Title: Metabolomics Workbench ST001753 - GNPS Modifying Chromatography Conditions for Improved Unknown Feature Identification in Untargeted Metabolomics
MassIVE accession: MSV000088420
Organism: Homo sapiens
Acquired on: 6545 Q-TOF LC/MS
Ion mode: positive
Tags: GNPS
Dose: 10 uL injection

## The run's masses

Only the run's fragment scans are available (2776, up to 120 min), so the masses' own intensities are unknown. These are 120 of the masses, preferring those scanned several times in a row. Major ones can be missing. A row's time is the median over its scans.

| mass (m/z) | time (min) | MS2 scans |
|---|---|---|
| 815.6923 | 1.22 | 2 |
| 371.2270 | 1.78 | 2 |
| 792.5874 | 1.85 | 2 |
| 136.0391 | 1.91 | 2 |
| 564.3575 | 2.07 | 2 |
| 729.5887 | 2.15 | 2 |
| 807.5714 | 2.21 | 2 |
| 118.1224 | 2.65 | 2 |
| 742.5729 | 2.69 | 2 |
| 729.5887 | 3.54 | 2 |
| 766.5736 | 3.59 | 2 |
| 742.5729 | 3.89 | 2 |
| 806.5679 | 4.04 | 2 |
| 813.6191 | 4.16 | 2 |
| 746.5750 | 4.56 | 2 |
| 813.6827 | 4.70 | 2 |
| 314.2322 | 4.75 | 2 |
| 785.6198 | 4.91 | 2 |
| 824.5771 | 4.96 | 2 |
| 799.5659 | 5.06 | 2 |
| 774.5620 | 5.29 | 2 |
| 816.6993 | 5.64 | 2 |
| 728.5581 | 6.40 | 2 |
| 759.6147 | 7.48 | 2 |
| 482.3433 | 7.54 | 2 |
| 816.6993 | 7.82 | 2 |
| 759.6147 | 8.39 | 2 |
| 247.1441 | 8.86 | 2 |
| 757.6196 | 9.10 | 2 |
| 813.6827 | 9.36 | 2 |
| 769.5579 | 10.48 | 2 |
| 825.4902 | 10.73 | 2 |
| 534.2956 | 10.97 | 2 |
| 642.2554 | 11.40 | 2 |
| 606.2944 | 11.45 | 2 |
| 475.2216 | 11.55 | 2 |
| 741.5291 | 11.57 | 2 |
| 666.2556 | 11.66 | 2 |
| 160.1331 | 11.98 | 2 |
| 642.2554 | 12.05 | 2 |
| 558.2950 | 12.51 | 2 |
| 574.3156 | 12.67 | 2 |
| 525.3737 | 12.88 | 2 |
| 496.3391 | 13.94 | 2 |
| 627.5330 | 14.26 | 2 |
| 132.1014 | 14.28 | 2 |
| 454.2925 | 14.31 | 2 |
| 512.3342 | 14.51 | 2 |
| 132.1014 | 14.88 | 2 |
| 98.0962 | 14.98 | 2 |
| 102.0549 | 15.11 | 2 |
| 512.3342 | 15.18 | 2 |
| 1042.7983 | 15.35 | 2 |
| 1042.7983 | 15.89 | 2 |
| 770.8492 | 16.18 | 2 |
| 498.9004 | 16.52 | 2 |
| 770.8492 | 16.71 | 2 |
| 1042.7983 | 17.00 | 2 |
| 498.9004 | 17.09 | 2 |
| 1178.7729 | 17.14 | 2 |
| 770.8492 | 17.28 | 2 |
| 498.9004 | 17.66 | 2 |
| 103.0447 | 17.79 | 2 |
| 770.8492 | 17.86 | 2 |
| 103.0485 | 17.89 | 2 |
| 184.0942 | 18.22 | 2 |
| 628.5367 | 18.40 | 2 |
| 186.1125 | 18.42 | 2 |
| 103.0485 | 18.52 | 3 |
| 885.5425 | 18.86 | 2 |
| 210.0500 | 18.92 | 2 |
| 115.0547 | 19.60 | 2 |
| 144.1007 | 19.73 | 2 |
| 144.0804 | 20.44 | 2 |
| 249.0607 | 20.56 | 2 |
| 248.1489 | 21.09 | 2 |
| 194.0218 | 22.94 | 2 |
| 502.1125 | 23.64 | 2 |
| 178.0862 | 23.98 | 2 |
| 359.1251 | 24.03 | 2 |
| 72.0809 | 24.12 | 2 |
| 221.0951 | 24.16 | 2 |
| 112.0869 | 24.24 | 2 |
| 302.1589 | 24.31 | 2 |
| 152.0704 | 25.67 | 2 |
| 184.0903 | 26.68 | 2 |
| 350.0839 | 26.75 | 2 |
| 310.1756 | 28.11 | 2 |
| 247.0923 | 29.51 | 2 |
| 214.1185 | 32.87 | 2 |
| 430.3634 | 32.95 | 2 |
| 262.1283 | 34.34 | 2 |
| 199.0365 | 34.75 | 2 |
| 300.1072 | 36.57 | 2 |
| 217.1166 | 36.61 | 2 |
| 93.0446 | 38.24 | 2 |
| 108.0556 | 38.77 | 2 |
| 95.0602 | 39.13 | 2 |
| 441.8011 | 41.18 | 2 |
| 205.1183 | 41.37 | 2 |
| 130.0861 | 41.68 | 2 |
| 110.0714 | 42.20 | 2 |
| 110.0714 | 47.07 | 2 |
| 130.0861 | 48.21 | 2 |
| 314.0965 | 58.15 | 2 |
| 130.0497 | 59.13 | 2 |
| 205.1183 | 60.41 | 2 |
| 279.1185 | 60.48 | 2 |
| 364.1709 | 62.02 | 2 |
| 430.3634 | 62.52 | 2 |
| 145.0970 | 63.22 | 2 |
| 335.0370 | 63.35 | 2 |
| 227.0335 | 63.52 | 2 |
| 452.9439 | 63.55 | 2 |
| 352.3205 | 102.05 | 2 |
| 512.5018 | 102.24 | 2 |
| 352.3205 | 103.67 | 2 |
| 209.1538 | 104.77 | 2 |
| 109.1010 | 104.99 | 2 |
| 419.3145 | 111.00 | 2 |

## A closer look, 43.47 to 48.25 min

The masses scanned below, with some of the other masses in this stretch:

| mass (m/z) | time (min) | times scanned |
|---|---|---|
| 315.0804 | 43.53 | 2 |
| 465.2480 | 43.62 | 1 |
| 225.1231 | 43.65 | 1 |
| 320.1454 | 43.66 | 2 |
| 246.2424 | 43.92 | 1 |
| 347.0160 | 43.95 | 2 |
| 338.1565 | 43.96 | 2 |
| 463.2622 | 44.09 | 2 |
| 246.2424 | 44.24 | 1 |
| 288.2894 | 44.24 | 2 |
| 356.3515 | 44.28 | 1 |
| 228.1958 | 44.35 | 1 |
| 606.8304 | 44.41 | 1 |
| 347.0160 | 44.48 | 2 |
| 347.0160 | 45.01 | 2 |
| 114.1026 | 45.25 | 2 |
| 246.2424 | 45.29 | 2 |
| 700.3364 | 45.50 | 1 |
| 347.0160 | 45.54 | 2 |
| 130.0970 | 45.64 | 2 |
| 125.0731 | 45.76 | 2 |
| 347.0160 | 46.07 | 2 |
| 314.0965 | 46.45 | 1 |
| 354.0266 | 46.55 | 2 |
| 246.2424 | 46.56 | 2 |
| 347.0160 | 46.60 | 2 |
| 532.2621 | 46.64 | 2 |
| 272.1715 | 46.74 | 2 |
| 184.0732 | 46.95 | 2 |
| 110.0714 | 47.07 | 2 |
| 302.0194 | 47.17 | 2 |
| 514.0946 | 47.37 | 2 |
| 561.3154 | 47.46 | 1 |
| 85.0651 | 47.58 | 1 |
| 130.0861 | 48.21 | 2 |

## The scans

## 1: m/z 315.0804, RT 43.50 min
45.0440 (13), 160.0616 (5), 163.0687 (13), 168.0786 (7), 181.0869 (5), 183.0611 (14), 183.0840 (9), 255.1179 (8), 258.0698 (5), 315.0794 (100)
Ion formula probably C10H16N2NaO8+. This scan alone may not settle the call.

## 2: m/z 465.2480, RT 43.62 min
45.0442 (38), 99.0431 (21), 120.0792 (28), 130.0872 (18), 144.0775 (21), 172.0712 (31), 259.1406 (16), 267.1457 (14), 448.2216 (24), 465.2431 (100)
Precursor loses NH3 to 448.2216. Small ions: 172.0712 C6H10N3O3+.

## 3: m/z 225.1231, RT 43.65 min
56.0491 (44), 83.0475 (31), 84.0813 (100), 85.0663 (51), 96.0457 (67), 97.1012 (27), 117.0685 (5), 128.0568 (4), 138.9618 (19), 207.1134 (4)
Likely formula C11H16N2O3 ([M+H]+, ion C11H17N2O3+). Estimated probability 0.87. Likely class: Carboxylic acids and derivatives.
Peak assignments: m/z 56.0491 C3H6N+; m/z 84.0813 C5H10N+; m/z 97.1012 C7H13+; m/z 207.1134 C11H15N2O2+ loss of H2O

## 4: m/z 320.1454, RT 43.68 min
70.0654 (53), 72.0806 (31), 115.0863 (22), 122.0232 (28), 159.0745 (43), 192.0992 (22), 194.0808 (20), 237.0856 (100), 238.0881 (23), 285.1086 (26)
Ion formula probably C12H22N3O7+. This scan alone may not settle the call. Estimated probability 0.70.
Peak assignments: m/z 70.0654 C4H8N+; m/z 72.0806 C4H10N+; m/z 115.0863 C5H11N2O+; m/z 122.0232 C6H4NO2+; m/z 194.0808 C10H12NO3+; m/z 285.1086 C12H17N2O6+ loss of H2O + NH3
Possible structures for C12H18N2O7 [M+NH4]+ (probability): Bicyclomycin, C=C1CCOC2(C(O)C(C)(O)CO)N=C(O)C1(O)N=C2O 0.16; something else 0.84

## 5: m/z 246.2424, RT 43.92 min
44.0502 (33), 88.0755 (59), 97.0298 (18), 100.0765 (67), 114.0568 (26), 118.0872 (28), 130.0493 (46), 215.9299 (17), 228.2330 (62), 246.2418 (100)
The ion is C14H32NO2+.

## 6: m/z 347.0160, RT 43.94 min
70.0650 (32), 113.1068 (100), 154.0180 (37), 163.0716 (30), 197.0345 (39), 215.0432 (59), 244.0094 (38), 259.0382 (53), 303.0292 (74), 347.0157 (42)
Small ions: 113.1068 C6H13N2+, 70.0650 C4H8N+. Commonly read as 70.0650 (proline immonium), though other structures fit.

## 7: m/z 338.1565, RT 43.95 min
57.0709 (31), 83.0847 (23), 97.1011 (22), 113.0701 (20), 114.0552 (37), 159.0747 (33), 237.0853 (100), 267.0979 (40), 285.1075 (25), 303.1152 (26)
Likely formula C12H23N3O8 ([M+H]+, ion C12H24N3O8+).

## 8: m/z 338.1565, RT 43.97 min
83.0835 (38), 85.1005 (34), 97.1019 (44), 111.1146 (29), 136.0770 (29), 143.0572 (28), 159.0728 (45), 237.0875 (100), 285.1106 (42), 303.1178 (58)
Likely formula C12H23N3O8 ([M+H]+, ion C12H24N3O8+). This scan alone may not settle the call. Estimated probability 0.74.
Peak assignments: m/z 85.1005 C6H13+; m/z 97.1019 C7H13+; m/z 237.0875 C11H13N2O4+; m/z 303.1178 C12H19N2O7+ loss of H2O + NH3

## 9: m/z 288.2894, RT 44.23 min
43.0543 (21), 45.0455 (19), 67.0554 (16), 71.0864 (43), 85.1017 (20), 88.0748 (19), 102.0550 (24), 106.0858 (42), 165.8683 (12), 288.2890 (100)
The ion is C17H38NO2+.

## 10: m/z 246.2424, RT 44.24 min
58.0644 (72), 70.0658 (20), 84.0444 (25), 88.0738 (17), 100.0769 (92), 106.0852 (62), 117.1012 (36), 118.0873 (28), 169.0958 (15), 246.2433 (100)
Ion formula probably C14H32NO2+.

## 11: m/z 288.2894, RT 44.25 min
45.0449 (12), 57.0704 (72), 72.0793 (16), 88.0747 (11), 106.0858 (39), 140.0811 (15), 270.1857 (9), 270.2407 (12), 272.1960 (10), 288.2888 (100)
Likely formula C17H37NO2 ([M+H]+, ion C17H38NO2+). Estimated probability 0.84.
Peak assignments: m/z 57.0704 C4H9+; m/z 88.0747 C4H10NO+; m/z 106.0858 C4H12NO2+; m/z 288.2888 C17H38NO2+ (precursor)
Possible structures for C17H34O2 [M+NH4]+ (probability): Methyl hexadecanoate, CCCCCCCCCCCCCCCC(=O)OC 0.14; FA 17:0, CCCCCCCCCCCCCCCCC(=O)O 0.08; something else 0.78

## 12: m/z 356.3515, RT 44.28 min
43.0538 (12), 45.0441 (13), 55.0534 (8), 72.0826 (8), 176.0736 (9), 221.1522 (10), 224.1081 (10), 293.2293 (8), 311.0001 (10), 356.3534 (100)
Ion formula probably C22H46NO2+.

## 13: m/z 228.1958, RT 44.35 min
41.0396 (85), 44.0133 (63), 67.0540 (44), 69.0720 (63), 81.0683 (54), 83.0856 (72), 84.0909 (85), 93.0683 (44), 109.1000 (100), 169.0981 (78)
Ion formula probably C13H26NO2+.

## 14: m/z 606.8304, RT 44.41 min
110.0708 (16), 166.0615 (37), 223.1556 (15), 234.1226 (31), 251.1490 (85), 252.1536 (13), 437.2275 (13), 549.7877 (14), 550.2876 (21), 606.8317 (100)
Small ions: 110.0708 C5H8N3+. Commonly read as 110.0708 (histidine immonium), though other structures fit.

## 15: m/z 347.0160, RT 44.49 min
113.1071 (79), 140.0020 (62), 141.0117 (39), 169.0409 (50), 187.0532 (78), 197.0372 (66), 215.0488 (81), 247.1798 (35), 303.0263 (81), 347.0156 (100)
Precursor loses CO2 to 303.0263. Small ions: 113.1071 C6H13N2+.

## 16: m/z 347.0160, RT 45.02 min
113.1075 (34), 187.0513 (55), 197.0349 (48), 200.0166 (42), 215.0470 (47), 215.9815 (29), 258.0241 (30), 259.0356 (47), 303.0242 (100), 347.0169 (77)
Small ions: 113.1075 C6H13N2+.

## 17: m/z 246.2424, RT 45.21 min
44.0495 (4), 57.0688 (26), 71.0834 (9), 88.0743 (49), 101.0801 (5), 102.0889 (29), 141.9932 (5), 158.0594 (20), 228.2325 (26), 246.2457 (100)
Precursor loses H2O to 228.2325. Small ions: 44.0495 C2H6N+.

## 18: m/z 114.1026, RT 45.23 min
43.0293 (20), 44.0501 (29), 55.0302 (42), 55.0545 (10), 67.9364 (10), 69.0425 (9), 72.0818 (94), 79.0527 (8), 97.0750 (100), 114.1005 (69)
Precursor loses NH3 to 97.0750, C3H9N to 55.0302. Small ions: 55.0545 C4H7+.

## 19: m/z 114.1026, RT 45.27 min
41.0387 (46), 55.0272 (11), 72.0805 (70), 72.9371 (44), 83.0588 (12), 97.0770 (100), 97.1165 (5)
Ion formula probably C5H12N3+. This spectrum alone may not be enough to confirm it.

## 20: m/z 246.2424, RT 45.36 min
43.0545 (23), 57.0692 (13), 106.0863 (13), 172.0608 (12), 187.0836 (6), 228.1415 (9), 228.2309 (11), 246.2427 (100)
Likely formula C14H31NO2 ([M+H]+, ion C14H32NO2+). Estimated probability 0.77.
Peak assignments: m/z 43.0545 C3H7+; m/z 57.0692 C4H9+; m/z 106.0863 C4H12NO2+; m/z 228.2309 C14H30NO+ loss of H2O; m/z 246.2427 C14H32NO2+ (precursor)
Possible structures for C14H31NO2 [M+H]+ (probability): 2-[decyl(2-hydroxyethyl)amino]ethanol, CCCCCCCCCCN(CCO)CCO 0.29; something else 0.71

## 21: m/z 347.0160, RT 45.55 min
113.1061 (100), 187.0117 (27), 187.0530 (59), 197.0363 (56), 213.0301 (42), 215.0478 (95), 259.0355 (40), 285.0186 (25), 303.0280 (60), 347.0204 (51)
Not annotated.

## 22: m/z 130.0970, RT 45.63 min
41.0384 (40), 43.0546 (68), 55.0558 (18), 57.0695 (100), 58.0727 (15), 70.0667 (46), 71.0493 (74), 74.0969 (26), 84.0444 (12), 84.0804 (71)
Likely formula C5H11N3O ([M+H]+, ion C5H12N3O+). Estimated probability 0.91.
Peak assignments: m/z 41.0384 C3H5+ loss of C2H7N3O; m/z 43.0546 C3H7+ loss of C2H5N3O; m/z 57.0695 C4H9+ loss of CH3N3O; m/z 71.0493 C4H7O+ loss of CH5N3; m/z 74.0969 C4H12N+ loss of CN2O; m/z 84.0444 C4H6NO+ loss of CH6N2
Possible structures (probability): 4-guanidinobutanal, N=C(N)NCCCC=O as [M+H]+ 0.34; 1-(diaminomethylidene)pyrrolidin-1-ium-2-ol, NC(N)=[N+]1CCCC1O as [M+H]+ 0.11; something else 0.55

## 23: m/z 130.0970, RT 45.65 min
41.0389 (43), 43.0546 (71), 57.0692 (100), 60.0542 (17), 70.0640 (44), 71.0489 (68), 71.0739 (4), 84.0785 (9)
Likely formula C5H11N3O ([M+H]+, ion C5H12N3O+). Estimated probability 0.90.
Peak assignments: m/z 41.0389 C3H5+ loss of C2H7N3O; m/z 43.0546 C3H7+ loss of C2H5N3O; m/z 57.0692 C4H9+ loss of CH3N3O; m/z 70.0640 C4H8N+ loss of CH4N2O; m/z 71.0489 C4H7O+ loss of CH5N3
Possible structures (probability): 4-guanidinobutanal, N=C(N)NCCCC=O as [M+H]+ 0.34; 1-(diaminomethylidene)pyrrolidin-1-ium-2-ol, NC(N)=[N+]1CCCC1O as [M+H]+ 0.11; something else 0.55

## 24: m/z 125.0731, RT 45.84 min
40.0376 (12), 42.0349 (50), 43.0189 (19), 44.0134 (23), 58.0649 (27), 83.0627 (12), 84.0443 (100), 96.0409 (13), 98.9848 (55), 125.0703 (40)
Precursor loses C2H2O to 83.0627.

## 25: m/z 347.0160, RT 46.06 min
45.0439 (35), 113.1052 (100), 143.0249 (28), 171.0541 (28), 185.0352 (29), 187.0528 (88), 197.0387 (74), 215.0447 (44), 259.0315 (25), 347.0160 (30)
Not annotated.

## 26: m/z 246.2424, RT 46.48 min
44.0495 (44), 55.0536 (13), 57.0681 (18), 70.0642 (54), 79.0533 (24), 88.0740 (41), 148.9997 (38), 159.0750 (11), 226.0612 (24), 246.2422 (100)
The ion is C14H32NO2+.

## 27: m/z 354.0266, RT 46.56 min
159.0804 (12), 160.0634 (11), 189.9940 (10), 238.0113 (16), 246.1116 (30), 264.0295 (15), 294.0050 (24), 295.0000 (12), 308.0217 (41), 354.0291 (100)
Precursor loses CH2O2 to 308.0217, C2H4O2 to 294.0050.

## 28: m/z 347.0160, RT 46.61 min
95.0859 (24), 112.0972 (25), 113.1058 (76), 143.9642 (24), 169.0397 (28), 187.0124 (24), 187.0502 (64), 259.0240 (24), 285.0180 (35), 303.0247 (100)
Small ions: 95.0859 C7H11+.

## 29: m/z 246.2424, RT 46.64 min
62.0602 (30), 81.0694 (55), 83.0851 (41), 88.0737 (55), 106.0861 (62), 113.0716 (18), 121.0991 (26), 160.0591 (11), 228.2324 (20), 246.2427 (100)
The ion is C14H32NO2+. Estimated probability 0.97.
Peak assignments: m/z 62.0602 C2H8NO+; m/z 81.0694 C6H9+; m/z 83.0851 C6H11+; m/z 106.0861 C4H12NO2+; m/z 228.2324 C14H30NO+ loss of H2O; m/z 246.2427 C14H32NO2+ (precursor)

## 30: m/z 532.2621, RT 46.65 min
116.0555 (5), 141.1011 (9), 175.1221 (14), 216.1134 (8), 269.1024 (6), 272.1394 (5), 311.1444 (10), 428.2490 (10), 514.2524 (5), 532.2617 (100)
Precursor loses H2O to 514.2524.

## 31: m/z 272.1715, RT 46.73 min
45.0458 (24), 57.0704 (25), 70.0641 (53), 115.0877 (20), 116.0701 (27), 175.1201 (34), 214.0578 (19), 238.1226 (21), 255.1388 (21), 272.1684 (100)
Small ions: 57.0704 C4H9+.

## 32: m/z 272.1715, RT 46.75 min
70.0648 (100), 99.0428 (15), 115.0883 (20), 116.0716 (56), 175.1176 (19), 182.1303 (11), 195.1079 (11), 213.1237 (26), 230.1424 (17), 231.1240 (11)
Likely Prolylarginine, N=C(N)NCCCC(NC(=O)C1CCCN1)C(=O)O or a close isomer (C11H21N5O3, [M+H]+).

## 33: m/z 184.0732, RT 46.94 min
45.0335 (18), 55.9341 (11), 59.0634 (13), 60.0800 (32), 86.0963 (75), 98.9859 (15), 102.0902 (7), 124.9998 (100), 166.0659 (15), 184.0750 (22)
The ion is C5H15NO4P+. Estimated probability 1.00.
Peak assignments: m/z 45.0335 C2H5O+; m/z 60.0800 C3H10N+; m/z 86.0963 C5H12N+ loss of H3PO4; m/z 102.0902 C5H12NO+ loss of H3O3P; m/z 124.9998 C2H6O4P+ loss of C3H9N; m/z 184.0750 C5H15NO4P+ (precursor)
Possible structures for C5H14NO4P [M]+ (probability): Phosphocholine, C[N+](C)(C)CCOP(=O)([O-])O 0.47; something else 0.53

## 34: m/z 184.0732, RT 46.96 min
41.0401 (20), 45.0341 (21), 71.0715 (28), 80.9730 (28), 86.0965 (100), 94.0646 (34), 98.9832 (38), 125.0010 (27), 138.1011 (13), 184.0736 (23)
Best structure, with high confidence: Phosphocholine, C[N+](C)(C)CCOP(=O)([O-])O (C5H15NO4P, [M]+). This scan alone may not settle the call. Estimated probability 0.90.
Peak assignments: m/z 45.0341 C2H5O+; m/z 80.9730 H2O3P+; m/z 86.0965 C5H12N+ loss of H3PO4; m/z 98.9832 H4O4P+ loss of C5H11N; m/z 184.0736 C5H15NO4P+ (precursor)
Possible structures for C5H14NO4P [M]+ (probability): Phosphocholine, C[N+](C)(C)CCOP(=O)([O-])O 0.90; something else 0.10

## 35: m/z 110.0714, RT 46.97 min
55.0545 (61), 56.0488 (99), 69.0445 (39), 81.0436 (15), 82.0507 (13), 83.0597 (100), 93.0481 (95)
The ion is C5H8N3+. Estimated probability 1.00.
Peak assignments: m/z 55.0545 C4H7+ loss of CHN3; m/z 56.0488 C3H6N+ loss of C2H2N2; m/z 69.0445 C3H5N2+ loss of C2H3N; m/z 81.0436 C4H5N2+ loss of CH3N; m/z 83.0597 C4H7N2+ loss of HCN

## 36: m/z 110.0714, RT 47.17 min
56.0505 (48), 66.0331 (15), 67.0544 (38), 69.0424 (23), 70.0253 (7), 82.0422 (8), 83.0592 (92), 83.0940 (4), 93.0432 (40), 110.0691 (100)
Small ions: 67.0544 C5H7+, 66.0331 C4H4N+.

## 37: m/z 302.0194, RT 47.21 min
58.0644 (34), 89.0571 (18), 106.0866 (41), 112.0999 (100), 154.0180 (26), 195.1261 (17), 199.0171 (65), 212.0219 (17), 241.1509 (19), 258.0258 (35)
Small ions: 58.0644 C3H8N+.

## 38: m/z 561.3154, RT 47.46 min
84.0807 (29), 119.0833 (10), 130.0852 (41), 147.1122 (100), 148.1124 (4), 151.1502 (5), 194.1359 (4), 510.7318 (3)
Small ions: 147.1122 C6H15N2O2+, 84.0807 C5H10N+. Commonly read as 84.0807 (lysine or pipecolate immonium), though other structures fit.

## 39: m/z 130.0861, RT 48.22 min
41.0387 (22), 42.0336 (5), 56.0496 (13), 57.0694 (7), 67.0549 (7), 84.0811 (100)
Likely formula C6H11NO2 ([M+H]+, ion C6H12NO2+). Estimated probability 0.97. Likely class: Carboxylic acids and derivatives.
Peak assignments: m/z 41.0387 C3H5+ loss of C3H7NO2; m/z 42.0336 C2H4N+ loss of C4H8O2; m/z 56.0496 C3H6N+ loss of C3H6O2; m/z 57.0694 C4H9+ loss of C2H3NO2; m/z 67.0549 C5H7+ loss of CH5NO2; m/z 84.0811 C5H10N+ loss of CH2O2
Possible structures for C6H11NO2 [M+H]+ (probability): Pipecolic acid, O=C(O)C1CCCCN1 0.22; 2-iminohexanoic acid, CCCCC(=N)C(=O)O 0.04; 2-imino-3-methylpentanoic acid, CCC(C)C(=N)C(=O)O 0.04; something else 0.70

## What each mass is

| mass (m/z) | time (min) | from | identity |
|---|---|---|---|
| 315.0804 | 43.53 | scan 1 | tentatively C10H16N2NaO8+ |
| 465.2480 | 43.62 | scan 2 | unassigned |
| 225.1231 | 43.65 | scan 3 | probably C11H16N2O3 [M+H]+ |
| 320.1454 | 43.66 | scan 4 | tentatively C12H22N3O7+ |
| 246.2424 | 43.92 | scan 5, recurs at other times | probably C14H32NO2+ (perhaps background, or a peak's tail) |
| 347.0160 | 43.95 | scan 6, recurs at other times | unassigned (perhaps background, or a peak's tail) |
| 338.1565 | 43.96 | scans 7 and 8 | probably C12H23N3O8 [M+H]+ |
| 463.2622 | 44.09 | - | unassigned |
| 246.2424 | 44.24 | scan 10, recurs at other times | tentatively C14H32NO2+ (perhaps background, or a peak's tail) |
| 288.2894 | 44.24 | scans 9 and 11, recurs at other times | probably C17H37NO2 [M+H]+ (perhaps background, or a peak's tail) |
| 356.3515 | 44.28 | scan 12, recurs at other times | tentatively C22H46NO2+ (perhaps background, or a peak's tail) |
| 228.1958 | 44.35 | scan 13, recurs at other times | tentatively C13H26NO2+ (perhaps background, or a peak's tail) |
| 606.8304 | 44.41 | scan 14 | unassigned |
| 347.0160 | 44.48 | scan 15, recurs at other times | unassigned (perhaps background, or a peak's tail) |
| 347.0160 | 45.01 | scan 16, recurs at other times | unassigned (perhaps background, or a peak's tail) |
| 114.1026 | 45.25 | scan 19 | tentatively C5H12N3+ |
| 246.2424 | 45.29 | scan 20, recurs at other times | probably C14H31NO2 [M+H]+ (perhaps background, or a peak's tail) |
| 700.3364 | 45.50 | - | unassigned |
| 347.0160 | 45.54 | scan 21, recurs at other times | unassigned (perhaps background, or a peak's tail) |
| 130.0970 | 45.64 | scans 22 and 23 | probably C5H11N3O [M+H]+ |
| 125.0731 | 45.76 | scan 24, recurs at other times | unassigned (perhaps background, or a peak's tail) |
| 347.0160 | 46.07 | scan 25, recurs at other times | unassigned (perhaps background, or a peak's tail) |
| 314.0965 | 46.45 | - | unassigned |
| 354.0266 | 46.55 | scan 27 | unassigned |
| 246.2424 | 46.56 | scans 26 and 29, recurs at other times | probably C14H32NO2+ (perhaps background, or a peak's tail) |
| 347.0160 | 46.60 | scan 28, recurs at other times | unassigned (perhaps background, or a peak's tail) |
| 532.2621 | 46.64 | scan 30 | unassigned |
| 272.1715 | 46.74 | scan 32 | likely Prolylarginine or an isomer, C11H21N5O3 [M+H]+ |
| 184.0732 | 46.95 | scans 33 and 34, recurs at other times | likely Phosphocholine, C5H15NO4P [M]+ (perhaps background, or a peak's tail) |
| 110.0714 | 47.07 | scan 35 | C5H8N3+ |
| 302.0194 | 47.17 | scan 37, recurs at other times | unassigned (perhaps background, or a peak's tail) |
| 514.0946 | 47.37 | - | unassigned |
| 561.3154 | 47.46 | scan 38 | unassigned |
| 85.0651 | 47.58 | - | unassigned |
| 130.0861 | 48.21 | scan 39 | probably C6H11NO2 [M+H]+ |